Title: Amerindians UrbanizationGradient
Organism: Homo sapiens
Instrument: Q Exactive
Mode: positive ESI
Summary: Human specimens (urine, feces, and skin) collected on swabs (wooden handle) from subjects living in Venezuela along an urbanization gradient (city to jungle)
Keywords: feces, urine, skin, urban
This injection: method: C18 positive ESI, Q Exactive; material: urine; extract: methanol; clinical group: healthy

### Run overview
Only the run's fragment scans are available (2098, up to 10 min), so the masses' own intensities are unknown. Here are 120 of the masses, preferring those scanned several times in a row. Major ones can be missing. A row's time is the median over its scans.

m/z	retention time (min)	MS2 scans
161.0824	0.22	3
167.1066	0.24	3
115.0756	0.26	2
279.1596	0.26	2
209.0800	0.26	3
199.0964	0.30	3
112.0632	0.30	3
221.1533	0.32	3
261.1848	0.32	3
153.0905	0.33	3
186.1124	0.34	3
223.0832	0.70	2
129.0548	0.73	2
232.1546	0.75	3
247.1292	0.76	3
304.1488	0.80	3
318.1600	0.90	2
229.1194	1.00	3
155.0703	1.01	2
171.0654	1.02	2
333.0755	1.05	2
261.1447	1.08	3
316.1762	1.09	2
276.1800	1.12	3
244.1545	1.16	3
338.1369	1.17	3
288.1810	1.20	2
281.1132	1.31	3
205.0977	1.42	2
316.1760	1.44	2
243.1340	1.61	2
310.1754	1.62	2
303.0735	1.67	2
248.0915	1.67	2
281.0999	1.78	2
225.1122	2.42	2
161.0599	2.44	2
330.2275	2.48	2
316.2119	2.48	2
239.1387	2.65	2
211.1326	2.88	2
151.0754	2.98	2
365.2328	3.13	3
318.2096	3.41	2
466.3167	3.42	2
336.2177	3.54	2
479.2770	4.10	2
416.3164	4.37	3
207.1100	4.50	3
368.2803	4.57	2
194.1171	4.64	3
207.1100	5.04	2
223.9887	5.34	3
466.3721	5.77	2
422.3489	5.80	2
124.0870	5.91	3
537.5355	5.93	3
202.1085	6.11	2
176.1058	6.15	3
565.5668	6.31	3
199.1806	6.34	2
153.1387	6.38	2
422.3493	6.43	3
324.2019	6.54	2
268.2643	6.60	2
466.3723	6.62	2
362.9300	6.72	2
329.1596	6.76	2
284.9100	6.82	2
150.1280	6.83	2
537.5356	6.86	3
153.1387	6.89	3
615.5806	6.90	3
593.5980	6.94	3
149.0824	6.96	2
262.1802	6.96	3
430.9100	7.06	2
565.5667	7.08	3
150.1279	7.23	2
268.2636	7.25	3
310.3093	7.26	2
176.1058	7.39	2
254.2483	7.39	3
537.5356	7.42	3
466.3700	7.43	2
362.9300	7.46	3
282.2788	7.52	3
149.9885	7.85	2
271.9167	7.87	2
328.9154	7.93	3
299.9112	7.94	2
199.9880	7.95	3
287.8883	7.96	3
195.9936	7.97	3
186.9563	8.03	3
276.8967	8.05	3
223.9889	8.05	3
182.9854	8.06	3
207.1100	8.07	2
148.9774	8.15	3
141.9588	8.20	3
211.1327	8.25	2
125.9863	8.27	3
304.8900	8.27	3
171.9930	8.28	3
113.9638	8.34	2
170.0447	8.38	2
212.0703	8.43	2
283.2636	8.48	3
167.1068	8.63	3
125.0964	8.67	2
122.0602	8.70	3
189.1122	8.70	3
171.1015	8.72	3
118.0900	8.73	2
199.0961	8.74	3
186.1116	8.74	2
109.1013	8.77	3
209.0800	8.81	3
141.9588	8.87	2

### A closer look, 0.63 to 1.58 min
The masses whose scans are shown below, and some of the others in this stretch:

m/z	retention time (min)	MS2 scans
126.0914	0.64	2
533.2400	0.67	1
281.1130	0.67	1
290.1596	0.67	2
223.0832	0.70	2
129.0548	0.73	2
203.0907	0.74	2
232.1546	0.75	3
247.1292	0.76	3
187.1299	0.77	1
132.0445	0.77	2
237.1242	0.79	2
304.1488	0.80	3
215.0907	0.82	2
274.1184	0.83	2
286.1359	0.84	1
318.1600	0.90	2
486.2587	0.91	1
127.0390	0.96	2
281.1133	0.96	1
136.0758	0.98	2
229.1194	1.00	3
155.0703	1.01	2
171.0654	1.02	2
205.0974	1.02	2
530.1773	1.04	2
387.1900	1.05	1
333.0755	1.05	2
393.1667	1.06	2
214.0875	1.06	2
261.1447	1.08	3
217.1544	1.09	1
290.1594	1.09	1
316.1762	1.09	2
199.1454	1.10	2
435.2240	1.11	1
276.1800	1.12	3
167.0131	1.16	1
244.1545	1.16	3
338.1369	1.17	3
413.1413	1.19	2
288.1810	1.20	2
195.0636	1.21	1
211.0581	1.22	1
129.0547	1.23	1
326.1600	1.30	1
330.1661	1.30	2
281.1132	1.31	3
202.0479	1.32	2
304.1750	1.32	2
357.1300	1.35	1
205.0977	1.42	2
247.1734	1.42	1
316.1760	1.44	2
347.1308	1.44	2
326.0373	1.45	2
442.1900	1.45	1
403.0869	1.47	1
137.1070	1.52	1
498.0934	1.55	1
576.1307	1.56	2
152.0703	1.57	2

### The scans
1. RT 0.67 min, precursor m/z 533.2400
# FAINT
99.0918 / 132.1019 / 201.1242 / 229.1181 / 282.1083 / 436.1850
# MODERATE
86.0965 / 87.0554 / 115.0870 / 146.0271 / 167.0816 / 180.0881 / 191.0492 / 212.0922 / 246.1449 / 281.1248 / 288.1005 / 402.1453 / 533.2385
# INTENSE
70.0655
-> Likely formula C21H36N6O8S ([M+H]+, ion C21H37N6O8S+).
Peak assignments:
- 533.2385 = C21H37N6O8S+ precursor
- 402.1453 = C15H24N5O6S+ (loss of C6H13NO2)
- 246.1449 = C10H20N3O4+
- 229.1181 = C10H17N2O4+
- 180.0881 = C7H10N5O+
- 167.0816 = C8H11N2O2+
- 146.0271 = C5H8NO2S+
- 115.0870 = C5H11N2O+
- 87.0554 = C3H7N2O+
- 86.0965 = C5H12N+
- 70.0655 = C4H8N+

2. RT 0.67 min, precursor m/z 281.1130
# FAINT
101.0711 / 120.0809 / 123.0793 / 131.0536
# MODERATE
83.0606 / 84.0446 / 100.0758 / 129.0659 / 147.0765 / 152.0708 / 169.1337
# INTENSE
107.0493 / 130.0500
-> Level 3: related to the [M+H]+ ion of Phenylacetylglutamine, NC(=O)CCC(NC(=O)Cc1ccccc1)C(=O)O, with +O (+15.9949 Da). Likely C13H16N2O5, observed as [M+H]+. Probably an extra oxygen (hydroxylated or oxidized form); the site is not known. The link is tentative.
Peak assignments:
- 152.0708 = C8H10NO2+ (loss of C5H7NO3)
- 147.0765 = C5H11N2O3+ (loss of C8H6O2)
- 130.0500 = C5H8NO3+ (loss of C8H9NO2)
- 129.0659 = C5H9N2O2+ (loss of C8H8O3)
- 107.0493 = C7H7O+ (loss of C6H10N2O4)
- 101.0711 = C4H9N2O+ (loss of C9H8O4)
- 100.0758 = C5H10NO+ (loss of C8H7NO4)
- 84.0446 = C4H6NO+ (loss of C9H11NO4)
- 83.0606 = C4H7N2+ (loss of C9H10O5)

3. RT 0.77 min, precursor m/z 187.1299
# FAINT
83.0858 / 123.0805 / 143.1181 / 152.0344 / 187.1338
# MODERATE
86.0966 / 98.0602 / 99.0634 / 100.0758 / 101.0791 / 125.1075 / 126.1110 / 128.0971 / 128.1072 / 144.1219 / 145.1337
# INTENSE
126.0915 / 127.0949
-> Small ions: 128.1072 C7H14NO+, 126.0915 C7H12NO+, 125.1075 C7H13N2+.

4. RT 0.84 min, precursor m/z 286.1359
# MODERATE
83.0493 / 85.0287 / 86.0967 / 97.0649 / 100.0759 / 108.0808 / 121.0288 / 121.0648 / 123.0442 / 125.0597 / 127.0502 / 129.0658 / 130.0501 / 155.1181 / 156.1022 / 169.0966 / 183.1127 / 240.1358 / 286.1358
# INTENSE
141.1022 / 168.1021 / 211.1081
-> Small ions: 156.1022 C8H14NO2+, 155.1181 C8H15N2O+, 130.0501 C5H8NO3+, 129.0658 C5H9N2O2+, 108.0808 C7H10N+, 100.0759 C5H10NO+, 97.0649 C6H9O+, 86.0967 C5H12N+, 85.0287 C4H5O2+, 83.0493 C5H7O+.

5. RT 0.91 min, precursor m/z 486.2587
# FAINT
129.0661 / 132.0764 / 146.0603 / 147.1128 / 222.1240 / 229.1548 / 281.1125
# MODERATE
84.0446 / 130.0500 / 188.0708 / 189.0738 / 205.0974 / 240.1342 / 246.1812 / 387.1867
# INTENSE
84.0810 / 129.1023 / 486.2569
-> Composition C21H36N5O8+; not identified further.
Peak assignments:
- 486.2569 = C21H36N5O8+ precursor
- 387.1867 = C16H27N4O7+ (loss of C5H9NO)
- 246.1812 = C11H24N3O3+
- 240.1342 = C11H18N3O3+
- 229.1548 = C11H21N2O3+
- 205.0974 = C11H13N2O2+
- 188.0708 = C11H10NO2+
- 147.1128 = C6H15N2O2+
- 130.0500 = C5H8NO3+
- 129.1023 = C6H13N2O+
- 129.0661 = C5H9N2O2+
- 84.0810 = C5H10N+
- 84.0446 = C4H6NO+

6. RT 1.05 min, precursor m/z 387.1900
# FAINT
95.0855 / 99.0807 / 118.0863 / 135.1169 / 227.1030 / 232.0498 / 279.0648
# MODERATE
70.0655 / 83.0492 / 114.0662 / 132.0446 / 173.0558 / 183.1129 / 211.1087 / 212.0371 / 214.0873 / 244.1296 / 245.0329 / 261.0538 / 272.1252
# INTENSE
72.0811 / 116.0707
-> Small ions: 173.0558 C6H9N2O4+, 116.0707 C5H10NO2+, 114.0662 C4H8N3O+, 72.0811 C4H10N+, 70.0655 C4H8N+.

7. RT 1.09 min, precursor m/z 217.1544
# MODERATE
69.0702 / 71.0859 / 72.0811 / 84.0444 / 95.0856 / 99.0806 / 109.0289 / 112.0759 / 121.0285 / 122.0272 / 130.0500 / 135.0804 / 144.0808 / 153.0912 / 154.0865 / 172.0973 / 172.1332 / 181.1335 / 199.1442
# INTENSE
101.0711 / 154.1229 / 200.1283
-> Likely formula C10H20N2O3 ([M+H]+, ion C10H21N2O3+). Class: Carboxylic acids and derivatives.
Structure candidates for C10H20N2O3 [M+H]+, most likely first:
- 0.15 CCCCCC(=O)NC(CCN)C(=O)O (in silico)
- 0.85 other
Peak assignments:
- 200.1283 = C10H18NO3+ (loss of NH3)
- 199.1442 = C10H19N2O2+ (loss of H2O)
- 181.1335 = C10H17N2O+ (loss of 2 H2O)
- 172.1332 = C9H18NO2+ (loss of CH3NO)
- 172.0973 = C8H14NO3+ (loss of C2H7N)
- 154.1229 = C9H16NO+ (loss of CH5NO2)
- 154.0865 = C8H12NO2+
- 153.0912 = C9H13O2+
- 135.0804 = C9H11O+
- 130.0500 = C5H8NO3+ (loss of C5H13N)
- 112.0759 = C6H10NO+ (loss of C4H11NO2)
- 109.0289 = C6H5O2+
- 101.0711 = C4H9N2O+ (loss of C6H12O2)
- 99.0806 = C6H11O+ (loss of C4H10N2O2)
- 95.0856 = C7H11+ (loss of C3H10N2O3)
- 84.0444 = C4H6NO+ (loss of C6H15NO2)
- 72.0811 = C4H10N+ (loss of C6H11NO3)
- 71.0859 = C5H11+ (loss of C5H10N2O3)
- 69.0702 = C5H9+ (loss of C5H12N2O3)

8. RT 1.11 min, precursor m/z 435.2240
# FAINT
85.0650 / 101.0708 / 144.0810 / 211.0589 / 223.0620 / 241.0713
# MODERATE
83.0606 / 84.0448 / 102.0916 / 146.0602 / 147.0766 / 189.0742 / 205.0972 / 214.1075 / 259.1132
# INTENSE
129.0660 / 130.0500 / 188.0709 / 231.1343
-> Best ion formula, uncertain: C21H31N4O6+.
Peak assignments:
- 259.1132 = C19H15O+
- 231.1343 = C10H19N2O4+
- 214.1075 = C10H16NO4+
- 205.0972 = C11H13N2O2+
- 188.0709 = C11H10NO2+
- 147.0766 = C5H11N2O3+
- 146.0602 = C9H8NO+
- 130.0500 = C5H8NO3+
- 129.0660 = C5H9N2O2+
- 102.0916 = C5H12NO+
- 101.0708 = C4H9N2O+
- 84.0448 = C4H6NO+
- 83.0606 = C4H7N2+

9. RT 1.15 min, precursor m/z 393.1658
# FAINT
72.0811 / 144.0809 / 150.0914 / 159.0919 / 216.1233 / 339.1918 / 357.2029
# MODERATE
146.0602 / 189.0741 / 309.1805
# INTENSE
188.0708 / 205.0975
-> Best ion formula, uncertain: C19H25N2O7+.
Peak assignments:
- 309.1805 = C16H25N2O4+ (loss of C3O3)
- 205.0975 = C11H13N2O2+ (loss of C8H12O5)
- 188.0708 = C11H10NO2+
- 146.0602 = C9H8NO+

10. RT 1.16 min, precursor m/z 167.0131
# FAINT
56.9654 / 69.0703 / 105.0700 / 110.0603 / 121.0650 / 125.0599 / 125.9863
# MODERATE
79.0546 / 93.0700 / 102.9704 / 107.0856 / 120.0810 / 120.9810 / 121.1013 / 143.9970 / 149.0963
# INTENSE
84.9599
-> Reads as inorganic or metal-containing ion.

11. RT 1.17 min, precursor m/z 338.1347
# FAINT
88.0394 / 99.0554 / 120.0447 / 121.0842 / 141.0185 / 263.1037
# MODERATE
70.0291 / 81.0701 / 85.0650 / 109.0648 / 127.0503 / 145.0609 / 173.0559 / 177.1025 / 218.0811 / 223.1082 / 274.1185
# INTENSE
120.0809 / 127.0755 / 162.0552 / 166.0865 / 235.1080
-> Tentatively Asp-Gly-Phe, NC(CC(=O)O)C(=O)NCC(=O)NC(Cc1ccccc1)C(=O)O or a related isomer (C15H19N3O6, [M+H]+).
Structure candidates for C15H19N3O6 [M+H]+, most likely first:
- 0.22 Asp-Gly-Phe, NC(CC(=O)O)C(=O)NCC(=O)NC(Cc1ccccc1)C(=O)O
- 0.78 other
Peak assignments:
- 274.1185 = C14H16N3O3+ (loss of CH2O2 + H2O)
- 235.1080 = C12H15N2O3+ (loss of C3H5NO3)
- 223.1082 = C11H15N2O3+ (loss of C4H5NO3)
- 218.0811 = C12H12NO3+ (loss of C3H8N2O3)
- 177.1025 = C10H13N2O+ (loss of C5H7NO5)
- 173.0559 = C6H9N2O4+ (loss of C9H11NO2)
- 166.0865 = C9H12NO2+ (loss of C6H8N2O4)
- 162.0552 = C9H8NO2+ (loss of C6H12N2O4)
- 145.0609 = C5H9N2O3+ (loss of C10H11NO3)
- 127.0755 = C7H11O2+
- 127.0503 = C5H7N2O2+
- 120.0809 = C8H10N+
- 120.0447 = C7H6NO+
- 109.0648 = C7H9O+
- 85.0650 = C5H9O+
- 81.0701 = C6H9+
- 70.0291 = C3H4NO+

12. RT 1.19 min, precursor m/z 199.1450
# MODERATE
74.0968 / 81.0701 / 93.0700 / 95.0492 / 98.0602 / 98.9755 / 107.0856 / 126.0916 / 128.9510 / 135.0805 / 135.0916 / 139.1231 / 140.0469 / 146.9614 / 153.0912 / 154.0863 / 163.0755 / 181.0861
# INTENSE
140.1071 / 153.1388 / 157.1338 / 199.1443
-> Likely formula C10H18N2O2 ([M+H]+, ion C10H19N2O2+).
Peak assignments:
- 199.1443 = C10H19N2O2+ precursor
- 157.1338 = C8H17N2O+ (loss of C2H2O)
- 154.0863 = C8H12NO2+ (loss of C2H7N)
- 153.1388 = C9H17N2+ (loss of CH2O2)
- 153.0912 = C9H13O2+ (loss of CH6N2)
- 140.1071 = C8H14NO+ (loss of C2H5NO)
- 139.1231 = C8H15N2+ (loss of C2H4O2)
- 135.0916 = C8H11N2+
- 135.0805 = C9H11O+
- 126.0916 = C7H12NO+ (loss of C3H7NO)
- 107.0856 = C8H11+ (loss of C2H8N2O2)
- 98.0602 = C5H8NO+ (loss of C5H11NO)
- 95.0492 = C6H7O+ (loss of C4H12N2O)
- 93.0700 = C7H9+ (loss of C3H10N2O2)
- 81.0701 = C6H9+ (loss of C4H10N2O2)
- 74.0968 = C4H12N+ (loss of C6H7NO2)

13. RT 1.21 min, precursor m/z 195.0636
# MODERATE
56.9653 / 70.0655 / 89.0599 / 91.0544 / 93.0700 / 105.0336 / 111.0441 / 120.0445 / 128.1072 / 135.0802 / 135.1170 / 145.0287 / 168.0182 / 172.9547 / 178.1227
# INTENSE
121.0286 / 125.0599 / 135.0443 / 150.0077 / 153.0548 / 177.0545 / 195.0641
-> Small ions: 153.0548 C8H9O3+, 125.0599 C7H9O2+, 93.0700 C7H9+, 91.0544 C7H7+, 89.0599 C4H9O2+.

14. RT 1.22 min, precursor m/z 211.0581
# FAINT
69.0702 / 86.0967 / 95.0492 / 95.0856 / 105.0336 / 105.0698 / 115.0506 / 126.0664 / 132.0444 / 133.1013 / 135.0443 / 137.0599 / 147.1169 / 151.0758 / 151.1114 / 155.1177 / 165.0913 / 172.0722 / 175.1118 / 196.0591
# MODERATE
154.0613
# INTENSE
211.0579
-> Best ion formula, uncertain: C8H12NaO5+. This scan alone may not settle the call.

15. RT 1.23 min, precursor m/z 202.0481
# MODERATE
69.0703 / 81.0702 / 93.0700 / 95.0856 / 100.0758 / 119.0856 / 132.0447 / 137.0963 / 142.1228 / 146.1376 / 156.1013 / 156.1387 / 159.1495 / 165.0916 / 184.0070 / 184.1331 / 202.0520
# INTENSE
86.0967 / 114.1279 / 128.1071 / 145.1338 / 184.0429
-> Small ions: 93.0700 C7H9+.

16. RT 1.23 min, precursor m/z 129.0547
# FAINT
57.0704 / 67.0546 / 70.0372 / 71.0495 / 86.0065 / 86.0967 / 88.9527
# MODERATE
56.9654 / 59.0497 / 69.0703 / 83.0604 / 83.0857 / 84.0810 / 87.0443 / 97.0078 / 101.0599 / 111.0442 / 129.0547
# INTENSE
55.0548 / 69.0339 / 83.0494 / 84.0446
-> Neutral losses: H2O to 111.0442, CH2O2 to 83.0494, C2H4O2 to 69.0339, C2H2O3 to 55.0548. Small ions: 111.0442 C6H7O2+, 101.0599 C5H9O2+, 87.0443 C4H7O2+, 84.0446 C4H6NO+, 83.0604 C4H7N2+, 83.0494 C5H7O+, 69.0703 C5H9+, 69.0339 C4H5O+, 59.0497 C3H7O+, 55.0548 C4H7+. Often a marker: 84.0446 (glutamate or glutamine fragment); isomers are possible.

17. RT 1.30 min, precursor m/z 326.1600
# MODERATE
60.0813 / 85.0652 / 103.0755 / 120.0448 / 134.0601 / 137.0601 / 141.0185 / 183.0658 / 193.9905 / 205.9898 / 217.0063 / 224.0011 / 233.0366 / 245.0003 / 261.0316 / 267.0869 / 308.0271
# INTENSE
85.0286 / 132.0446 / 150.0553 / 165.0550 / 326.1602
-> Best ion formula, uncertain: C16H24NO6+.
Peak assignments:
- 326.1602 = C16H24NO6+ precursor
- 267.0869 = C13H15O6+ (loss of C3H9N)
- 183.0658 = C9H11O4+ (loss of C7H13NO2)
- 165.0550 = C9H9O3+ (loss of C7H15NO3)
- 150.0553 = C8H8NO2+ (loss of C8H16O4)
- 141.0185 = C6H5O4+ (loss of C10H19NO2)
- 137.0601 = C8H9O2+ (loss of C8H15NO4)
- 134.0601 = C8H8NO+ (loss of C8H16O5)
- 132.0446 = C8H6NO+ (loss of C8H18O5)
- 120.0448 = C7H6NO+
- 103.0755 = C5H11O2+
- 85.0652 = C5H9O+
- 85.0286 = C4H5O2+
- 60.0813 = C3H10N+

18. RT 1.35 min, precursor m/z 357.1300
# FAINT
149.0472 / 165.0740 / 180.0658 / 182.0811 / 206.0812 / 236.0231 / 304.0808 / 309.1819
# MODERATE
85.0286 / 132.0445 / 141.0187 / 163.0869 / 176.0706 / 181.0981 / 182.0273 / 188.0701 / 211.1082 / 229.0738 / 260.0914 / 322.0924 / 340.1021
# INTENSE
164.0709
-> Likely formula C15H17NO8 ([M+NH4]+, ion C15H21N2O8+).
Structure candidates for C15H17NO8 [M+NH4]+, most likely first:
- 0.10 6-Hydroxy-5-methoxyindole glucuronide, COc1cc2cc[nH]c2cc1OC1OC(C(=O)O)C(O)C(O)C1O
- 0.04 5-Hydroxy-6-methoxyindole glucuronide, COc1cc2[nH]ccc2cc1OC1OC(C(=O)O)C(O)C(O)C1O
- 0.86 other
Peak assignments:
- 340.1021 = C15H18NO8+ (loss of NH3)
- 322.0924 = C15H16NO7+ (loss of H2O + NH3)
- 304.0808 = C15H14NO6+ (loss of 2 H2O + NH3)
- 260.0914 = C14H14NO4+
- 229.0738 = C13H11NO3+•
- 211.1082 = C10H15N2O3+ (loss of C5H6O5)
- 206.0812 = C11H12NO3+ (loss of C4H9NO5)
- 188.0701 = C11H10NO2+ (loss of C4H11NO6)
- 182.0811 = C9H12NO3+ (loss of C6H9NO5)
- 181.0981 = C9H13N2O2+ (loss of C6H8O6)
- 180.0658 = C9H10NO3+ (loss of C6H11NO5)
- 176.0706 = C10H10NO2+ (loss of C5H11NO6)
- 164.0709 = C9H10NO2+ (loss of C6H11NO6)
- 163.0869 = C9H11N2O+ (loss of C6H10O7)
- 141.0187 = C6H5O4+
- 132.0445 = C8H6NO+
- 85.0286 = C4H5O2+

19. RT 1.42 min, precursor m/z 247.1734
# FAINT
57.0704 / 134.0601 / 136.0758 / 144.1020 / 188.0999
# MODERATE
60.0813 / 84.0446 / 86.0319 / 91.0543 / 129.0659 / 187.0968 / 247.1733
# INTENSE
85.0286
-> Best ion formula, uncertain: C12H24NO4+. The selected precursor is its M+1 isotope peak.

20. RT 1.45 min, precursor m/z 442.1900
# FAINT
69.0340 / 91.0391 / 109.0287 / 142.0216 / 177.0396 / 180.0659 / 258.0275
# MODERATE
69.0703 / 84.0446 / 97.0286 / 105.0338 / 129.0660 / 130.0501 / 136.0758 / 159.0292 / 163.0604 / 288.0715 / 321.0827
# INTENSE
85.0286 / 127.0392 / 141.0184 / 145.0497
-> Likely formula C17H28O12 ([M+NH4]+, ion C17H32NO12+).
Peak assignments:
- 180.0659 = C9H10NO3+
- 163.0604 = C6H11O5+
- 159.0292 = C6H7O5+
- 145.0497 = C6H9O4+
- 141.0184 = C6H5O4+
- 127.0392 = C6H7O3+
- 105.0338 = C7H5O+
- 97.0286 = C5H5O2+
- 91.0391 = C3H7O3+
- 85.0286 = C4H5O2+
- 69.0703 = C5H9+

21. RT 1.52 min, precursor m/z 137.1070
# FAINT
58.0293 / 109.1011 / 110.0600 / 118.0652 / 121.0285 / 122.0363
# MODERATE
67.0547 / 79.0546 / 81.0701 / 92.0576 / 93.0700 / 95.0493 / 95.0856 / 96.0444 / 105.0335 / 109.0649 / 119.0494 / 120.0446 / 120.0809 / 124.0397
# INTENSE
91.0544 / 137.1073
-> Likely formula C8H12N2 ([M+H]+, ion C8H13N2+).
Peak assignments:
- 137.1073 = C8H13N2+ precursor
- 120.0809 = C8H10N+ (loss of NH3)
- 95.0856 = C7H11+ (loss of CH2N2)
- 93.0700 = C7H9+ (loss of CH4N2)
- 91.0544 = C7H7+ (loss of CH6N2)
- 81.0701 = C6H9+ (loss of C2H4N2)
- 79.0546 = C6H7+ (loss of C2H6N2)
- 67.0547 = C5H7+ (loss of C3H6N2)

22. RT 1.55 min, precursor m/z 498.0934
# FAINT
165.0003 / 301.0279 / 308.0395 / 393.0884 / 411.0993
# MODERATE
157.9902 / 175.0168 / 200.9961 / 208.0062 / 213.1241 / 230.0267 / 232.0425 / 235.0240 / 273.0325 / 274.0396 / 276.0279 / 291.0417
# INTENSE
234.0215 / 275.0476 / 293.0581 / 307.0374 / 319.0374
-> Candidate ion formulas, none certain: C23H22ClNNaO8+ 0.10.

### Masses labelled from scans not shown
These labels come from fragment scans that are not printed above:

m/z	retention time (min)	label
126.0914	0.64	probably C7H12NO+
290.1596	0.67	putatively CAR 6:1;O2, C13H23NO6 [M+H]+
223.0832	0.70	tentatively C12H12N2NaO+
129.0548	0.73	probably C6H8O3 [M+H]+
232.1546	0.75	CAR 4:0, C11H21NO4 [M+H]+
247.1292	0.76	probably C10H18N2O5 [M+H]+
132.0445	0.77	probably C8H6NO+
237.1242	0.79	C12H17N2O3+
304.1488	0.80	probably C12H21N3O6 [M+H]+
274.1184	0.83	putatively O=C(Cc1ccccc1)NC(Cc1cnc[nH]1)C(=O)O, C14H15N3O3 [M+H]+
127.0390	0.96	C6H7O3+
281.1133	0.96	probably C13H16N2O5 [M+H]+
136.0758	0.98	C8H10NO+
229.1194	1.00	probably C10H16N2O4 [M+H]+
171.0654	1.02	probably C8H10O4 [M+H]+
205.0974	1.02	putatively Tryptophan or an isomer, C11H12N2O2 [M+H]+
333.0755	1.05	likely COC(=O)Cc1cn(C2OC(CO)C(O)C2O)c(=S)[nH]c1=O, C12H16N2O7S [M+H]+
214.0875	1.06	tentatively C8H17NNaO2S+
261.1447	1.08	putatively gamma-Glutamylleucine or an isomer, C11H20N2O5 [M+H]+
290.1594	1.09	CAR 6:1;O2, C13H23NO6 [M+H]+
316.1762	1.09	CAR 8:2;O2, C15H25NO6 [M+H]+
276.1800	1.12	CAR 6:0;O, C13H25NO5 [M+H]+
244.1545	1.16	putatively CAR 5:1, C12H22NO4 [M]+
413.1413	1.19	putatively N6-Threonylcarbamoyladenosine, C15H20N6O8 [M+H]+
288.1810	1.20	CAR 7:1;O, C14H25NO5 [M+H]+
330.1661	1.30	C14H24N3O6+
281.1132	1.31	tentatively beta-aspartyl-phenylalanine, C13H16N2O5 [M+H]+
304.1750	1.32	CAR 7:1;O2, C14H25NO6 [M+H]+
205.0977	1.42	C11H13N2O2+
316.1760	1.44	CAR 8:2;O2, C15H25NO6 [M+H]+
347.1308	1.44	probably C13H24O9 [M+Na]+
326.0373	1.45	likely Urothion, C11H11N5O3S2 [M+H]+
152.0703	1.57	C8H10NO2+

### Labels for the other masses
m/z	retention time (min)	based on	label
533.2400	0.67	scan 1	probably C21H36N6O8S [M+H]+
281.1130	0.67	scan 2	probably C13H16N2O5 [M+H]+
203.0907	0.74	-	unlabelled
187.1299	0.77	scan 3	unlabelled
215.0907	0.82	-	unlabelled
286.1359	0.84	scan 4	unlabelled
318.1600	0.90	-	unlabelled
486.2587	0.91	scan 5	C21H36N5O8+
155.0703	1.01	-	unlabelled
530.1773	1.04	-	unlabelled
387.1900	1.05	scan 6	unlabelled
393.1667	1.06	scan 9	tentatively C19H25N2O7+
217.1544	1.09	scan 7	probably C10H20N2O3 [M+H]+
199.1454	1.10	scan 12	probably C10H18N2O2 [M+H]+
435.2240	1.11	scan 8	tentatively C21H31N4O6+
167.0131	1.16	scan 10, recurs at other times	probably an inorganic or metal-containing ion (perhaps background, or a peak's tail)
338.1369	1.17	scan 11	tentatively Asp-Gly-Phe or an isomer, C15H19N3O6 [M+H]+
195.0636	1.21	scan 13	unlabelled
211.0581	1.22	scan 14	tentatively C8H12NaO5+
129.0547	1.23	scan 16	unlabelled
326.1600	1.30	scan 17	tentatively C16H24NO6+
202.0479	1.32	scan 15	unlabelled
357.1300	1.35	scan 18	probably C15H17NO8 [M+NH4]+
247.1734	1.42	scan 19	perhaps an isotope peak of C12H24NO4+
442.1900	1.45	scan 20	probably C17H28O12 [M+NH4]+
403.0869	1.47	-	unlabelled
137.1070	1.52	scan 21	probably C8H12N2 [M+H]+
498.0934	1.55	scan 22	unlabelled
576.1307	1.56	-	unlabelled